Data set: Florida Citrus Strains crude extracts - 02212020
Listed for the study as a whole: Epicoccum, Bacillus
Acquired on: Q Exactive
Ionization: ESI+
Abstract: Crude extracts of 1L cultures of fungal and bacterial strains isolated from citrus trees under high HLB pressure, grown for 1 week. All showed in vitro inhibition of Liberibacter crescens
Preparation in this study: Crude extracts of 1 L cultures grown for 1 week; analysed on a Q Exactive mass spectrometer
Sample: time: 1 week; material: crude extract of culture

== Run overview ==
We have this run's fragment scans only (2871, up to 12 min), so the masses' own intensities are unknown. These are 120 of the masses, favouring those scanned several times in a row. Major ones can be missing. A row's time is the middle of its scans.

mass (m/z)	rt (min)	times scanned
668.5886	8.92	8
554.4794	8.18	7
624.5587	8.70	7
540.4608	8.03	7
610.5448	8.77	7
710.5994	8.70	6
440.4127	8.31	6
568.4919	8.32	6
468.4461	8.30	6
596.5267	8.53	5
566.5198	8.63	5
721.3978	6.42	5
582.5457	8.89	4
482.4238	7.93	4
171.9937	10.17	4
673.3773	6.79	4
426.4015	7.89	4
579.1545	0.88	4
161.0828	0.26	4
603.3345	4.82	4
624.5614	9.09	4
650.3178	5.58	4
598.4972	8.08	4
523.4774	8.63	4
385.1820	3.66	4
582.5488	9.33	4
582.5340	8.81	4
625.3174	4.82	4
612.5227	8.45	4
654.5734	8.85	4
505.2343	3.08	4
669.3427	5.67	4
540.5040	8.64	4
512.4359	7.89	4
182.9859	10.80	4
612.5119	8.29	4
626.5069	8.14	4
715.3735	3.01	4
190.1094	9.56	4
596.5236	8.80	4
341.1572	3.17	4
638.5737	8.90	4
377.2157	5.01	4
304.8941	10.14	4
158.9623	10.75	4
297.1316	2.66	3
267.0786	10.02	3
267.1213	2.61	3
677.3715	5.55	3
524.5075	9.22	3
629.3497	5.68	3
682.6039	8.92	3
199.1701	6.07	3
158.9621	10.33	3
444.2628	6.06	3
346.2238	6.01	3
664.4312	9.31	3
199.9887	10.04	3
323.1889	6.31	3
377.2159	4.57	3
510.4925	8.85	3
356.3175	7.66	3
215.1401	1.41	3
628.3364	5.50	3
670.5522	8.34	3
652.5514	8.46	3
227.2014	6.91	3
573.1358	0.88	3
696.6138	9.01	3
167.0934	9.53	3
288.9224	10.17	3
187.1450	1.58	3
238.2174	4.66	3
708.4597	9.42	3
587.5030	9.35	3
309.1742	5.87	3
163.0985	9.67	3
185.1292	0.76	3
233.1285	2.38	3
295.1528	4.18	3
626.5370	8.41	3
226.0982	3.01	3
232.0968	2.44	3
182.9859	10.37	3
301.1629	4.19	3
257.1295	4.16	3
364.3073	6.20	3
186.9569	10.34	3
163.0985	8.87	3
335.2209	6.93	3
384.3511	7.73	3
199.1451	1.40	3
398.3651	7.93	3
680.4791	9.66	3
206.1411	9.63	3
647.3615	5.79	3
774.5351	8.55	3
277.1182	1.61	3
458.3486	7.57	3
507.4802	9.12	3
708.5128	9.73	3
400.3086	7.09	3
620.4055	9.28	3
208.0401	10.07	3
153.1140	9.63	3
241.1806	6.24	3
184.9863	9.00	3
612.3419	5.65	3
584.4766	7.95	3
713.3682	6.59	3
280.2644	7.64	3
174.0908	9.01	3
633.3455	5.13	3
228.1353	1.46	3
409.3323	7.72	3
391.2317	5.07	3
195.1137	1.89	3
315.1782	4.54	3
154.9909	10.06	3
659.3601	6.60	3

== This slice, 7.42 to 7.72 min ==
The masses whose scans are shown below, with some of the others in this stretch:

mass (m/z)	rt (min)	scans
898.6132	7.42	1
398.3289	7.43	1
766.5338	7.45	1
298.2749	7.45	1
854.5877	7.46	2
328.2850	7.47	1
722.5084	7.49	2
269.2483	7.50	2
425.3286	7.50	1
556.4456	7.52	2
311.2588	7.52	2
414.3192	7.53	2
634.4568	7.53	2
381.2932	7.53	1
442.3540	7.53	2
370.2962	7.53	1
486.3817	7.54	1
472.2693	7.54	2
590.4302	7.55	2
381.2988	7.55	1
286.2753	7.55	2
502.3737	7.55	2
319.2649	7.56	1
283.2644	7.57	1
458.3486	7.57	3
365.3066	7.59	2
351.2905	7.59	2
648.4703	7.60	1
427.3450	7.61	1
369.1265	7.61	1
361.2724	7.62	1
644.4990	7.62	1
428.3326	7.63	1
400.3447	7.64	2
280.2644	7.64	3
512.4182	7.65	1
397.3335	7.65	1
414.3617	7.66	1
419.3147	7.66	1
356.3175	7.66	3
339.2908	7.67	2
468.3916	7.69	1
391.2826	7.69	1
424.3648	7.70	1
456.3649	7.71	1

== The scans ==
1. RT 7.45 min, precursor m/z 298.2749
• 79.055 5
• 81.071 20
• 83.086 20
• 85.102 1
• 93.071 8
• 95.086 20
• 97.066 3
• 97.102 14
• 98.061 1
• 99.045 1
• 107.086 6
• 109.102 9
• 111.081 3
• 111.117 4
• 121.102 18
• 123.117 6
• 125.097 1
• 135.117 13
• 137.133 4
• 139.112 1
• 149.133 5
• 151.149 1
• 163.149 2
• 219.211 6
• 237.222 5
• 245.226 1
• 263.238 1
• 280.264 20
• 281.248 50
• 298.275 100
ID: Tentatively the lipid NAE 16:1 (C18H35NO2, [M+H]+). Estimated probability 0.95.
Peak assignments: 298.275 C18H36NO2+ (precursor) | 281.248 C18H33O2+ (loss of NH3) | 280.264 C18H34NO+ (loss of H2O) | 237.222 C16H29O+ (loss of C2H7NO) | 219.211 C16H27+ | 149.133 C11H17+ | 137.133 C10H17+ | 135.117 C10H15+ | 123.117 C9H15+ | 121.102 C9H13+ | 111.117 C8H15+ | 111.081 C7H11O+ | 109.102 C8H13+ | 107.086 C8H11+ | 97.102 C7H13+ | 97.066 C6H9O+ | 95.086 C7H11+ | 93.071 C7H9+ | 83.086 C6H11+ | 81.071 C6H9+ | 79.055 C6H7+

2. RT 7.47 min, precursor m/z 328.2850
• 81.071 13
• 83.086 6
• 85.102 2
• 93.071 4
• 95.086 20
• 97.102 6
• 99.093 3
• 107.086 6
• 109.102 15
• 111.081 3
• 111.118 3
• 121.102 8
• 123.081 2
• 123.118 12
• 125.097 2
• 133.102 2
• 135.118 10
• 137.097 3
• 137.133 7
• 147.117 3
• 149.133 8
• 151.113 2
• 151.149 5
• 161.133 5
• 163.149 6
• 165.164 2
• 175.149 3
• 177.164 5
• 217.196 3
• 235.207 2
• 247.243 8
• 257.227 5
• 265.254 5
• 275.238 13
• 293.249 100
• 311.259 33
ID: Tentatively the lipid FA 19:2;O (C19H34O3, [M+NH4]+). Estimated probability 0.51.
Peak assignments: 311.259 C19H35O3+ (loss of NH3) | 293.249 C19H33O2+ (loss of H2O + NH3) | 275.238 C19H31O+ (loss of 2 H2O + NH3) | 265.254 C18H33O+ (loss of CH5NO2) | 257.227 C19H29+ | 247.243 C18H31+ | 177.164 C13H21+ | 163.149 C12H19+ | 161.133 C12H17+ | 151.149 C11H19+ | 149.133 C11H17+ | 137.133 C10H17+ | 135.118 C10H15+ | 123.118 C9H15+ | 121.102 C9H13+ | 109.102 C8H13+ | 107.086 C8H11+ | 97.102 C7H13+ | 95.086 C7H11+ | 83.086 C6H11+ | 81.071 C6H9+

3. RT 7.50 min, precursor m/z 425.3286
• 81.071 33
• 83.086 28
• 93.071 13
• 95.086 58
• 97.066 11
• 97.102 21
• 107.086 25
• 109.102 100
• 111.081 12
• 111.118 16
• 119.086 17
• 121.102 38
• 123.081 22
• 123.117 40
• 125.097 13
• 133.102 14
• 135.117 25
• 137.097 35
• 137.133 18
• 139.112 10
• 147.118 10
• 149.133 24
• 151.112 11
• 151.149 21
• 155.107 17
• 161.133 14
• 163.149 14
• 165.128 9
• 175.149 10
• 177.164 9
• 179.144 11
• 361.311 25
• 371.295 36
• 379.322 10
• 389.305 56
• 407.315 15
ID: Likely formula C25H44O5 ([M+H]+, ion C25H45O5+). Estimated probability 0.83.
Peak assignments: 379.322 C24H43O3+ (loss of CH2O2) | 371.295 C25H39O2+ (loss of 3 H2O) | 361.311 C24H41O2+ (loss of CH2O2 + H2O) | 179.144 C12H19O+ | 177.164 C13H21+ | 175.149 C13H19+ | 165.128 C11H17O+ | 163.149 C12H19+ | 161.133 C12H17+ | 155.107 C9H15O2+ | 151.149 C11H19+ | 151.112 C10H15O+ | 149.133 C11H17+ | 147.118 C11H15+ | 139.112 C9H15O+ | 137.133 C10H17+ | 137.097 C9H13O+ | 135.117 C10H15+ | 133.102 C10H13+ | 125.097 C8H13O+ | 123.117 C9H15+ | 123.081 C8H11O+ | 121.102 C9H13+ | 119.086 C9H11+ | 111.118 C8H15+ | 111.081 C7H11O+ | 109.102 C8H13+ | 107.086 C8H11+ | 97.102 C7H13+ | 97.066 C6H9O+ | 95.086 C7H11+ | 93.071 C7H9+ | 83.086 C6H11+ | 81.071 C6H9+

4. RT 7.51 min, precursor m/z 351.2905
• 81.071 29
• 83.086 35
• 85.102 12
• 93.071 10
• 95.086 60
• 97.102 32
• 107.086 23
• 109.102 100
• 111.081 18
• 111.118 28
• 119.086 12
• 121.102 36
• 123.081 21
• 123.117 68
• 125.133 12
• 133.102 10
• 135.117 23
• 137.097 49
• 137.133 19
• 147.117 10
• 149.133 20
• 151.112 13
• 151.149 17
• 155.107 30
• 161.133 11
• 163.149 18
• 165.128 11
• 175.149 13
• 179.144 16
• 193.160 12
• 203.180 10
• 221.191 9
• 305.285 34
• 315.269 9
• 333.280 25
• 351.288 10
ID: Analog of FA 18:2;O; mass difference +54.0470, +C4H6. Likely C22H38O3, observed as [M+H]+. The link is tentative.
Peak assignments: 351.288 C22H39O3+ (precursor) | 333.280 C22H37O2+ (loss of H2O) | 315.269 C22H35O+ (loss of 2 H2O) | 203.180 C15H23+ | 193.160 C13H21O+ | 179.144 C12H19O+ | 175.149 C13H19+ | 165.128 C11H17O+ | 163.149 C12H19+ | 161.133 C12H17+ | 151.149 C11H19+ | 151.112 C10H15O+ | 149.133 C11H17+ | 147.117 C11H15+ | 137.133 C10H17+ | 137.097 C9H13O+ | 135.117 C10H15+ | 133.102 C10H13+ | 125.133 C9H17+ | 123.117 C9H15+ | 123.081 C8H11O+ | 121.102 C9H13+ | 119.086 C9H11+ | 111.118 C8H15+ | 111.081 C7H11O+ | 109.102 C8H13+ | 107.086 C8H11+ | 97.102 C7H13+ | 95.086 C7H11+ | 93.071 C7H9+ | 85.102 C6H13+ | 83.086 C6H11+ | 81.071 C6H9+

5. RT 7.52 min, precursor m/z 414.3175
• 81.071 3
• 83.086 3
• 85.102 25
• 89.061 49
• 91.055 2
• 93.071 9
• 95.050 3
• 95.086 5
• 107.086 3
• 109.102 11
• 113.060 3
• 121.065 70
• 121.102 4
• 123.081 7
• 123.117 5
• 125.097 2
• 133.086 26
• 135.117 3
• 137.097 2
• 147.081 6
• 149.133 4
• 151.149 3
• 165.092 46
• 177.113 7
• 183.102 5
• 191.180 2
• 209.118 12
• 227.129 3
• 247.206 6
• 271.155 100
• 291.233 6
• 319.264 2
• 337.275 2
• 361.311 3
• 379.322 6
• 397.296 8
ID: Small ions: 133.086 C6H13O3+, 123.117 C9H15+, 123.081 C8H11O+, 121.065 C8H9O+, 109.102 C8H13+, 95.086 C7H11+, 93.071 C7H9+, 89.061 C4H9O2+, 85.102 C6H13+. Possible markers: 133.086 (polyethylene glycol unit), 89.061 (polyethylene glycol unit).

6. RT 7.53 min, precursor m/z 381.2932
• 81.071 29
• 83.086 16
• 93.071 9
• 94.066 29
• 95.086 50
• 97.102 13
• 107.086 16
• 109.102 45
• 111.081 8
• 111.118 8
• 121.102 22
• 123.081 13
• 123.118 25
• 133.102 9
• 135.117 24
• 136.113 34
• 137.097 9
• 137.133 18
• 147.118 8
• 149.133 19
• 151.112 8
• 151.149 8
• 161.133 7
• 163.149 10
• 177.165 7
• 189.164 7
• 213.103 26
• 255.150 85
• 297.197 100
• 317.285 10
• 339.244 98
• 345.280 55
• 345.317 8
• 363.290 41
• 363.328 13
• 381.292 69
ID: Small ions: 163.149 C12H19+, 161.133 C12H17+, 151.149 C11H19+, 151.112 C10H15O+, 149.133 C11H17+, 147.118 C11H15+, 137.133 C10H17+, 137.097 C9H13O+, 136.113 C9H14N+, 135.117 C10H15+, 133.102 C10H13+, 123.118 C9H15+, 123.081 C8H11O+, 121.102 C9H13+, 111.118 C8H15+, 111.081 C7H11O+, 109.102 C8H13+, 107.086 C8H11+, 97.102 C7H13+, 95.086 C7H11+, 94.066 C6H8N+, 93.071 C7H9+, 83.086 C6H11+, 81.071 C6H9+.

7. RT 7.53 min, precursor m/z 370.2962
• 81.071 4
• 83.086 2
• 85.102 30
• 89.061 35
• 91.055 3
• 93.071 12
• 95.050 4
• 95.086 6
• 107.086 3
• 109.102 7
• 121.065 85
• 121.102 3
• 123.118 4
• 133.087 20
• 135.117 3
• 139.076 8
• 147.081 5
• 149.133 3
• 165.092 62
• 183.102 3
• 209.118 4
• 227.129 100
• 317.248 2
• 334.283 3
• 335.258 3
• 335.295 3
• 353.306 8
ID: Likely formula C21H36O4 ([M+NH4]+, ion C21H40NO4+). Estimated probability 0.98. Likely class: Phenol ethers.
Peak assignments: 227.129 C12H19O4+ | 165.092 C10H13O2+ | 147.081 C10H11O+ | 139.076 C8H11O2+ | 123.118 C9H15+ | 121.065 C8H9O+ | 109.102 C8H13+ | 95.086 C7H11+ | 95.050 C6H7O+ | 93.071 C7H9+ | 85.102 C6H13+ | 81.071 C6H9+
Candidates for C21H36O4 [M+NH4]+, with the chance of each: CCCCCCC(C)(C)c1ccc(OCCOCCOCCO)cc1: 0.29 | none of these: 0.71

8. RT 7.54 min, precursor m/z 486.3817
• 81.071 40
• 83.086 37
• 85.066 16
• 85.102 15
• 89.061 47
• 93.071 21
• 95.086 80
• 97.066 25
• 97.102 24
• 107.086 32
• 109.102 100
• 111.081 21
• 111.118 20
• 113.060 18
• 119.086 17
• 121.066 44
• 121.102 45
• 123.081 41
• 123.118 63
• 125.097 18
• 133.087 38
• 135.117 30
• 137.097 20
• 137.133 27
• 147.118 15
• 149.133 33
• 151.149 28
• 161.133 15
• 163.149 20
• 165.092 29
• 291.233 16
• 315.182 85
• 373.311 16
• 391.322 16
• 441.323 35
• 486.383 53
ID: Likely formula C27H48O6 ([M+NH4]+, ion C27H52NO6+). Estimated probability 0.89.
Peak assignments: 486.383 C27H52NO6+ (precursor) | 441.323 C25H45O6+ (loss of C2H7N) | 391.322 C25H43O3+ | 373.311 C25H41O2+ | 315.182 C16H27O6+ | 165.092 C10H13O2+ | 163.149 C12H19+ | 161.133 C12H17+ | 151.149 C11H19+ | 149.133 C11H17+ | 147.118 C11H15+ | 137.133 C10H17+ | 137.097 C9H13O+ | 135.117 C10H15+ | 125.097 C8H13O+ | 123.118 C9H15+ | 123.081 C8H11O+ | 121.102 C9H13+ | 121.066 C8H9O+ | 119.086 C9H11+ | 113.060 C6H9O2+ | 111.118 C8H15+ | 111.081 C7H11O+ | 109.102 C8H13+ | 107.086 C8H11+ | 97.102 C7H13+ | 97.066 C6H9O+ | 95.086 C7H11+ | 93.071 C7H9+ | 85.102 C6H13+ | 85.066 C5H9O+ | 83.086 C6H11+ | 81.071 C6H9+

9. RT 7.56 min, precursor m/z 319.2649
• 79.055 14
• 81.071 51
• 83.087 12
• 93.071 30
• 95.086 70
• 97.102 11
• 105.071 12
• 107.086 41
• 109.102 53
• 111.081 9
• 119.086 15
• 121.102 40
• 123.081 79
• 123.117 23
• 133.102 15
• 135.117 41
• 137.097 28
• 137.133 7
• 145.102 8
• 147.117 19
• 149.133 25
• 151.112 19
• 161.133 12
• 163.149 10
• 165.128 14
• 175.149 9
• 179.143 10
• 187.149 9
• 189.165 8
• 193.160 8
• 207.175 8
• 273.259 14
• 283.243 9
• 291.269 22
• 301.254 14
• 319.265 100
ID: Composition C21H35O2+; not identified further. Estimated probability 1.00.
Peak assignments: 319.265 C21H35O2+ (precursor) | 301.254 C21H33O+ (loss of H2O) | 291.269 C20H35O+ (loss of CO) | 283.243 C21H31+ (loss of 2 H2O) | 273.259 C20H33+ (loss of CH2O2) | 207.175 C14H23O+ | 193.160 C13H21O+ | 189.165 C14H21+ | 187.149 C14H19+ | 179.143 C12H19O+ | 175.149 C13H19+ | 165.128 C11H17O+ | 163.149 C12H19+ | 161.133 C12H17+ | 151.112 C10H15O+ | 149.133 C11H17+ | 147.117 C11H15+ | 145.102 C11H13+ | 137.133 C10H17+ | 137.097 C9H13O+ | 135.117 C10H15+ | 133.102 C10H13+ | 123.117 C9H15+ | 123.081 C8H11O+ | 121.102 C9H13+ | 119.086 C9H11+ | 111.081 C7H11O+ | 109.102 C8H13+ | 107.086 C8H11+ | 105.071 C8H9+ | 97.102 C7H13+ | 95.086 C7H11+ | 93.071 C7H9+ | 83.087 C6H11+ | 81.071 C6H9+ | 79.055 C6H7+

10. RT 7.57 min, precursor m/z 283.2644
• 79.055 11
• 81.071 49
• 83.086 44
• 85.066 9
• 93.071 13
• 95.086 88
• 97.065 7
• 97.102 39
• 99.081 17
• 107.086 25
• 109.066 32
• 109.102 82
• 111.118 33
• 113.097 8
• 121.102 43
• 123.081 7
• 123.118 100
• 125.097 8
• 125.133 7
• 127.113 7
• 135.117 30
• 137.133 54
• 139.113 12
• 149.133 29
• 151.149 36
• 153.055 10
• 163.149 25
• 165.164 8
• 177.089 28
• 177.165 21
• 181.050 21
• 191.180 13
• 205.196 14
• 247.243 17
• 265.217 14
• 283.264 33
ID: Likely formula C18H34O2 ([M+H]+, ion C18H35O2+). Estimated probability 0.76.
Peak assignments: 283.264 C18H35O2+ (precursor) | 247.243 C18H31+ (loss of 2 H2O) | 205.196 C15H25+ | 165.164 C12H21+ | 151.149 C11H19+ | 149.133 C11H17+ | 139.113 C9H15O+ | 137.133 C10H17+ | 135.117 C10H15+ | 127.113 C8H15O+ | 125.133 C9H17+ | 125.097 C8H13O+ | 123.118 C9H15+ | 123.081 C8H11O+ | 121.102 C9H13+ | 113.097 C7H13O+ | 111.118 C8H15+ | 109.102 C8H13+ | 109.066 C7H9O+ | 107.086 C8H11+ | 99.081 C6H11O+ | 97.102 C7H13+ | 97.065 C6H9O+ | 95.086 C7H11+ | 93.071 C7H9+ | 85.066 C5H9O+ | 83.086 C6H11+ | 81.071 C6H9+ | 79.055 C6H7+

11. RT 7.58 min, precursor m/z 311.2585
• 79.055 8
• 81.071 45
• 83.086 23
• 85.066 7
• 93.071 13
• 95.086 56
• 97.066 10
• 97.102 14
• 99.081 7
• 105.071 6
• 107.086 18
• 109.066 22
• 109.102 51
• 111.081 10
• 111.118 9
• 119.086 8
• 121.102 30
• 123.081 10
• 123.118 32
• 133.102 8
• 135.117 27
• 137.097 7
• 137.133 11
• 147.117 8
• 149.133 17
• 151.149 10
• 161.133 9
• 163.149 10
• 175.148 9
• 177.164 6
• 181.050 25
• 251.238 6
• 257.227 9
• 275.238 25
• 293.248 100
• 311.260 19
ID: Elutes with scan 2, and the two masses fit one molecule, C19H34O3, as [M+NH4]+ there and [M+H]+ here. So this ion is probably C19H35O3+.
Peak assignments: 311.260 C19H35O3+ (precursor) | 293.248 C19H33O2+ (loss of H2O) | 275.238 C19H31O+ (loss of 2 H2O) | 177.164 C13H21+ | 163.149 C12H19+ | 161.133 C12H17+ | 151.149 C11H19+ | 149.133 C11H17+ | 147.117 C11H15+ | 137.133 C10H17+ | 137.097 C9H13O+ | 135.117 C10H15+ | 133.102 C10H13+ | 123.118 C9H15+ | 123.081 C8H11O+ | 121.102 C9H13+ | 119.086 C9H11+ | 111.118 C8H15+ | 111.081 C7H11O+ | 109.102 C8H13+ | 109.066 C7H9O+ | 107.086 C8H11+ | 105.071 C8H9+ | 99.081 C6H11O+ | 97.102 C7H13+ | 97.066 C6H9O+ | 95.086 C7H11+ | 93.071 C7H9+ | 85.066 C5H9O+ | 83.086 C6H11+ | 81.071 C6H9+ | 79.055 C6H7+

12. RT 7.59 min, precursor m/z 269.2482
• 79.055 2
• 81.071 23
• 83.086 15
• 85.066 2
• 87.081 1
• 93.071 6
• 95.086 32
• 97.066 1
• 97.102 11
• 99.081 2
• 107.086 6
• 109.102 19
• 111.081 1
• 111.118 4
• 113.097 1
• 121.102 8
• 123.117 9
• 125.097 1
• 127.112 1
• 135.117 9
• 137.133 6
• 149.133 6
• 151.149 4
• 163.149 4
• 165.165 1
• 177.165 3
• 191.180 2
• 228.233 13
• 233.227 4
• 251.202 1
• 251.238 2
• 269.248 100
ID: Likely formula C17H32O2 ([M+H]+, ion C17H33O2+). Estimated probability 0.83.
Peak assignments: 269.248 C17H33O2+ (precursor) | 251.238 C17H31O+ (loss of H2O) | 233.227 C17H29+ (loss of 2 H2O) | 191.180 C14H23+ | 151.149 C11H19+ | 137.133 C10H17+ | 135.117 C10H15+ | 123.117 C9H15+ | 121.102 C9H13+ | 111.118 C8H15+ | 109.102 C8H13+ | 107.086 C8H11+ | 99.081 C6H11O+ | 97.102 C7H13+ | 95.086 C7H11+ | 93.071 C7H9+ | 85.066 C5H9O+ | 83.086 C6H11+ | 81.071 C6H9+ | 79.055 C6H7+

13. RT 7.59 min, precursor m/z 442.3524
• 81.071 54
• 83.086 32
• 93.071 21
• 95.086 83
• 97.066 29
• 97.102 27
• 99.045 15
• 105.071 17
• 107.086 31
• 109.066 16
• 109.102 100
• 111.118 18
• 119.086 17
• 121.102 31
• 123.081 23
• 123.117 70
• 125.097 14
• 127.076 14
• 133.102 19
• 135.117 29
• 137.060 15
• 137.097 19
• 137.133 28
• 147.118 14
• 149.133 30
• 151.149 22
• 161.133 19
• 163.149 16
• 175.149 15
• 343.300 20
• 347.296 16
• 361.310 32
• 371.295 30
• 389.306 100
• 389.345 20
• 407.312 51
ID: Elutes with scan 3, and the two masses fit one molecule, C25H44O5, as [M+H]+ there and [M+NH4]+ here. The ion is then C25H48NO5+.
Peak assignments: 389.306 C25H41O3+ (loss of 2 H2O + NH3) | 371.295 C25H39O2+ | 347.296 C23H39O2+ | 343.300 C24H39O+ | 175.149 C13H19+ | 163.149 C12H19+ | 161.133 C12H17+ | 151.149 C11H19+ | 149.133 C11H17+ | 147.118 C11H15+ | 137.133 C10H17+ | 137.097 C9H13O+ | 137.060 C8H9O2+ | 135.117 C10H15+ | 133.102 C10H13+ | 127.076 C7H11O2+ | 125.097 C8H13O+ | 123.117 C9H15+ | 123.081 C8H11O+ | 121.102 C9H13+ | 119.086 C9H11+ | 111.118 C8H15+ | 109.102 C8H13+ | 109.066 C7H9O+ | 107.086 C8H11+ | 105.071 C8H9+ | 99.045 C5H7O2+ | 97.102 C7H13+ | 97.066 C6H9O+ | 95.086 C7H11+ | 93.071 C7H9+ | 83.086 C6H11+ | 81.071 C6H9+

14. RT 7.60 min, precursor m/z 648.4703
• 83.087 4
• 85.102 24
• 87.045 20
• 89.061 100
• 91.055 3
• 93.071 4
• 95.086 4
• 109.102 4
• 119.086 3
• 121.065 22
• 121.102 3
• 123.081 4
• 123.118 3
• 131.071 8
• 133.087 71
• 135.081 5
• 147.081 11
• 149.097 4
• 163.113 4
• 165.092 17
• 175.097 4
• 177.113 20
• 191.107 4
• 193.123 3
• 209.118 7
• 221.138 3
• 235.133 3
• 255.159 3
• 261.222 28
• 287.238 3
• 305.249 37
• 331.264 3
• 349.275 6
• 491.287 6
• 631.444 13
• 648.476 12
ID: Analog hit: Nonoxynol-9 | CCCCCCCCCc1ccc(OCCOCCOCCOCCOCCOCCOCCOCCOCCO)cc1 | [M+NH4]+ | delta +14.0157 | +CH2. That gives C34H62O10 ([M+NH4]+). Most simply one more CH2 (methylated form or homolog), position undetermined. The scaffold is a hypothesis.
Peak assignments: 648.476 C34H66NO10+ (precursor) | 631.444 C34H63O10+ (loss of NH3) | 491.287 C24H43O10+ | 349.275 C22H37O3+ | 305.249 C20H33O2+ | 287.238 C20H31O+ | 261.222 C18H29O+ | 209.118 C12H17O3+ | 193.123 C12H17O2+ | 191.107 C12H15O2+ | 175.097 C8H15O4+ | 165.092 C10H13O2+ | 163.113 C11H15O+ | 149.097 C10H13O+ | 147.081 C10H11O+ | 135.081 C9H11O+ | 131.071 C6H11O3+ | 121.065 C8H9O+ | 119.086 C9H11+ | 93.071 C7H9+ | 91.055 C7H7+ | 87.045 C4H7O2+ | 85.102 C6H13+

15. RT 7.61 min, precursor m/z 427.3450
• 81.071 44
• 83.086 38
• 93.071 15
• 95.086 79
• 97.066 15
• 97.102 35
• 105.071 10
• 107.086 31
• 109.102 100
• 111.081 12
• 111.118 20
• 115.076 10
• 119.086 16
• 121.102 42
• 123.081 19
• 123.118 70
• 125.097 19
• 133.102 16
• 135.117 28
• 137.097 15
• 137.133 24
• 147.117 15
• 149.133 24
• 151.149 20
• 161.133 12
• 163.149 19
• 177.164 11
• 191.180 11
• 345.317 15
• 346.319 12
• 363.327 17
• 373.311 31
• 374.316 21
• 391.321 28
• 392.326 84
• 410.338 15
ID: Likely formula C25H46O5 ([M+H]+, ion C25H47O5+). Estimated probability 0.86.
Peak assignments: 373.311 C25H41O2+ (loss of 3 H2O) | 363.327 C24H43O2+ (loss of CH2O2 + H2O) | 345.317 C24H41O+ | 191.180 C14H23+ | 177.164 C13H21+ | 163.149 C12H19+ | 161.133 C12H17+ | 151.149 C11H19+ | 149.133 C11H17+ | 147.117 C11H15+ | 137.133 C10H17+ | 137.097 C9H13O+ | 135.117 C10H15+ | 133.102 C10H13+ | 125.097 C8H13O+ | 123.118 C9H15+ | 123.081 C8H11O+ | 121.102 C9H13+ | 119.086 C9H11+ | 115.076 C6H11O2+ | 111.118 C8H15+ | 111.081 C7H11O+ | 109.102 C8H13+ | 107.086 C8H11+ | 105.071 C8H9+ | 97.102 C7H13+ | 97.066 C6H9O+ | 95.086 C7H11+ | 93.071 C7H9+ | 83.086 C6H11+ | 81.071 C6H9+

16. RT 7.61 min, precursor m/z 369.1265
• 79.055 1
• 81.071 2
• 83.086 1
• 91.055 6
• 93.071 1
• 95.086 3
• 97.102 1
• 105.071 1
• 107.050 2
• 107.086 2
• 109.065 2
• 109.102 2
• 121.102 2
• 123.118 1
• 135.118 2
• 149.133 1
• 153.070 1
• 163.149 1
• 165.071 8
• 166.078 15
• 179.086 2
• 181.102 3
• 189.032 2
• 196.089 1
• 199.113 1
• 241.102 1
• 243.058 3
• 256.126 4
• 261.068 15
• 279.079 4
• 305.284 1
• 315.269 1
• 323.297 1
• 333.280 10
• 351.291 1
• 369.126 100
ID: Likely formula C21H21O4P ([M+H]+, ion C21H22O4P+). Estimated probability 0.97. Likely class: Organic phosphoric acids and derivatives.
Peak assignments: 369.126 C21H22O4P+ (precursor) | 279.079 C14H16O4P+ (loss of C7H6) | 261.068 C14H14O3P+ | 256.126 C20H16+• | 241.102 C19H13+ | 199.113 C14H15O+ | 189.032 C7H10O4P+ | 181.102 C14H13+ | 179.086 C14H11+ | 166.078 C13H10+• | 165.071 C13H9+ | 153.070 C12H9+ | 149.133 C11H17+ | 135.118 C10H15+ | 123.118 C9H15+ | 121.102 C9H13+ | 109.102 C8H13+ | 109.065 C7H9O+ | 107.086 C8H11+ | 107.050 C7H7O+ | 105.071 C8H9+ | 97.102 C7H13+ | 95.086 C7H11+ | 93.071 C7H9+ | 91.055 C7H7+ | 83.086 C6H11+ | 81.071 C6H9+
Candidates for C21H21O4P [M+H]+, with the chance of each: Tris(4-methylphenyl) phosphate, Cc1ccc(OP(=O)(Oc2ccc(C)cc2)Oc2ccc(C)cc2)cc1: 0.20 | Tri-o-tolyl phosphate, Cc1ccccc1OP(=O)(Oc1ccccc1C)Oc1ccccc1C: 0.16 | Tri-m-Tolyl Phosphate, Cc1cccc(OP(=O)(Oc2cccc(C)c2)Oc2cccc(C)c2)c1: 0.08 | none of these: 0.56

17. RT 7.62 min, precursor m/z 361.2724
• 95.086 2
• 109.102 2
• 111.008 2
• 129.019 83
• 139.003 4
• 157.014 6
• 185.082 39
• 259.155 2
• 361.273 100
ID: Composition C21H38NaO3+; not identified further. This ion alone may not settle the call. Some main peaks are unassigned, so the spectrum may be mixed.

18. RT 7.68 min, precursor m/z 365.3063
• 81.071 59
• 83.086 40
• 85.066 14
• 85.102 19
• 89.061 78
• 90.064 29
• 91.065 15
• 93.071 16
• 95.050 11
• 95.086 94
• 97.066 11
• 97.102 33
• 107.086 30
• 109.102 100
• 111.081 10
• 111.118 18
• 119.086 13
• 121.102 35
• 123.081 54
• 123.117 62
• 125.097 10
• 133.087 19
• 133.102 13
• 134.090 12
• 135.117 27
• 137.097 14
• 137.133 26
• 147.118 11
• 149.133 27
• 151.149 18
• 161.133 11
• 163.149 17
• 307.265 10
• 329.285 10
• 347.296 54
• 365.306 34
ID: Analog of FA 20:2; mass difference +56.0262, +C3H4O. That gives C23H40O3 ([M+H]+). The scaffold is a hypothesis.
Peak assignments: 365.306 C23H41O3+ (precursor) | 347.296 C23H39O2+ (loss of H2O) | 329.285 C23H37O+ (loss of 2 H2O) | 163.149 C12H19+ | 161.133 C12H17+ | 151.149 C11H19+ | 149.133 C11H17+ | 147.118 C11H15+ | 137.133 C10H17+ | 137.097 C9H13O+ | 135.117 C10H15+ | 133.102 C10H13+ | 123.117 C9H15+ | 123.081 C8H11O+ | 121.102 C9H13+ | 119.086 C9H11+ | 111.118 C8H15+ | 111.081 C7H11O+ | 109.102 C8H13+ | 107.086 C8H11+ | 97.102 C7H13+ | 97.066 C6H9O+ | 95.086 C7H11+ | 93.071 C7H9+ | 85.102 C6H13+ | 85.066 C5H9O+ | 83.086 C6H11+ | 81.071 C6H9+

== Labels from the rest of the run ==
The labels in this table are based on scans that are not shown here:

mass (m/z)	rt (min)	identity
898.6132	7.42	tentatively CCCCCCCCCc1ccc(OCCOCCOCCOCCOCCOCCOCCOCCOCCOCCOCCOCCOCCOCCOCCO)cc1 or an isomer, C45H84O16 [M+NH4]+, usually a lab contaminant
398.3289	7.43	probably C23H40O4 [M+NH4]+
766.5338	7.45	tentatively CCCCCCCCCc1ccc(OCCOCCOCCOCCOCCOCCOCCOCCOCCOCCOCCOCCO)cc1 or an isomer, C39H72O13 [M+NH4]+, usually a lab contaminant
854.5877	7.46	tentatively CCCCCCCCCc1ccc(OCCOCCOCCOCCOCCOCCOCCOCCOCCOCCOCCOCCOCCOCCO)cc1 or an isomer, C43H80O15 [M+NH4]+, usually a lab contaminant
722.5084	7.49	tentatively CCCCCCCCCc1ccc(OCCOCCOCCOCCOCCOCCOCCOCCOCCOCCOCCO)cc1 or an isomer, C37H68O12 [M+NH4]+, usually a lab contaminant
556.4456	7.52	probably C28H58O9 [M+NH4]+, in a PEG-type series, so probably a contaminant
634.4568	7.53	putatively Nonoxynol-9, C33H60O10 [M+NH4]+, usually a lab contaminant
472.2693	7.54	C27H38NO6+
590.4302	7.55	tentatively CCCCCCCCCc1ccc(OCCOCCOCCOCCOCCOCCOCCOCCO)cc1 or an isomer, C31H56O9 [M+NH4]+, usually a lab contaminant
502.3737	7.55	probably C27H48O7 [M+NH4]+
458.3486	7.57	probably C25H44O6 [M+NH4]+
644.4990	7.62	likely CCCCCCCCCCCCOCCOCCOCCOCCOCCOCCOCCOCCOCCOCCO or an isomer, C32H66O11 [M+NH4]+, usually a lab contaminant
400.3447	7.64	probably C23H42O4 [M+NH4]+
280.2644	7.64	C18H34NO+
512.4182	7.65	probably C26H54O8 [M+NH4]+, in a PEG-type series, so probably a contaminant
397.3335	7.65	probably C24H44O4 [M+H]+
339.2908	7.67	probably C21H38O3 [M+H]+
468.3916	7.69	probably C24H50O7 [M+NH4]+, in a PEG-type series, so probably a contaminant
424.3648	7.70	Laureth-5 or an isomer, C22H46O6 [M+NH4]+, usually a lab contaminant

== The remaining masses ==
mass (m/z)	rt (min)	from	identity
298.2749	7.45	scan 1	tentatively NAE 16:1, C18H35NO2 [M+H]+
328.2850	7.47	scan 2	tentatively FA 19:2;O, C19H34O3 [M+NH4]+
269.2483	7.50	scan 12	probably C17H32O2 [M+H]+
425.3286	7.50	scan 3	probably C25H44O5 [M+H]+
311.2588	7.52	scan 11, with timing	probably [M+H]+ of the molecule that gives 328.2850 (tentatively FA 19:2;O)
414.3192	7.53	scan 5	unassigned
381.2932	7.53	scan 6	unassigned
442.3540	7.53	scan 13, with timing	probably [M+NH4]+ of the molecule that gives 425.3286 (C25H44O5)
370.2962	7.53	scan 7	probably C21H36O4 [M+NH4]+
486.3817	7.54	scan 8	probably C27H48O6 [M+NH4]+
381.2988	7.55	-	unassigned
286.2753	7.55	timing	probably [M+NH4]+ of the molecule that gives 269.2483 (C17H32O2)
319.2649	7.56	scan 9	C21H35O2+
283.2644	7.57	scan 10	probably C18H34O2 [M+H]+
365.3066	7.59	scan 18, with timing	probably [M+H-H2O]+ of the molecule that gives 400.3447 (C23H42O4)
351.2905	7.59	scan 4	probably C22H38O3 [M+H]+
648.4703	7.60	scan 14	probably C34H62O10 [M+NH4]+
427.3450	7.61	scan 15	probably C25H46O5 [M+H]+
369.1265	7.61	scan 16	probably C21H21O4P [M+H]+
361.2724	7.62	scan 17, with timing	probably [M+Na]+ of the molecule that gives 339.2908 (C21H38O3)
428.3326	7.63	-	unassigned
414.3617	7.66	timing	probably [M+NH4]+ of the molecule that gives 397.3335 (C24H44O4)
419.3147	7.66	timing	probably [M+Na]+ of the molecule that gives 397.3335 (C24H44O4)
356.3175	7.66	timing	probably [M+NH4]+ of the molecule that gives 339.2908 (C21H38O3)
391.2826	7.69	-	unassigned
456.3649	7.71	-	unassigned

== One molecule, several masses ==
- At 7.47 min, 2 masses probably come from one molecule, tentatively FA 19:2;O (C19H34O3): 328.2850 [M+NH4]+ and 311.2588 [M+H]+.
- At 7.50 min, 2 masses probably come from one molecule, C17H32O2: 269.2483 [M+H]+ and 286.2753 [M+NH4]+.
- At 7.50 min, 2 masses probably come from one molecule, C25H44O5: 425.3286 [M+H]+ and 442.3540 [M+NH4]+.
- At 7.64 min, 2 masses probably come from one molecule, C23H42O4: 400.3447 [M+NH4]+ and 365.3066 [M+H-H2O]+.
- At 7.65 min, 3 masses probably come from one molecule, C24H44O4: 397.3335 [M+H]+, 419.3147 [M+Na]+ and 414.3617 [M+NH4]+.
- At 7.67 min, 3 masses probably come from one molecule, C21H38O3: 339.2908 [M+H]+, 361.2724 [M+Na]+ and 356.3175 [M+NH4]+.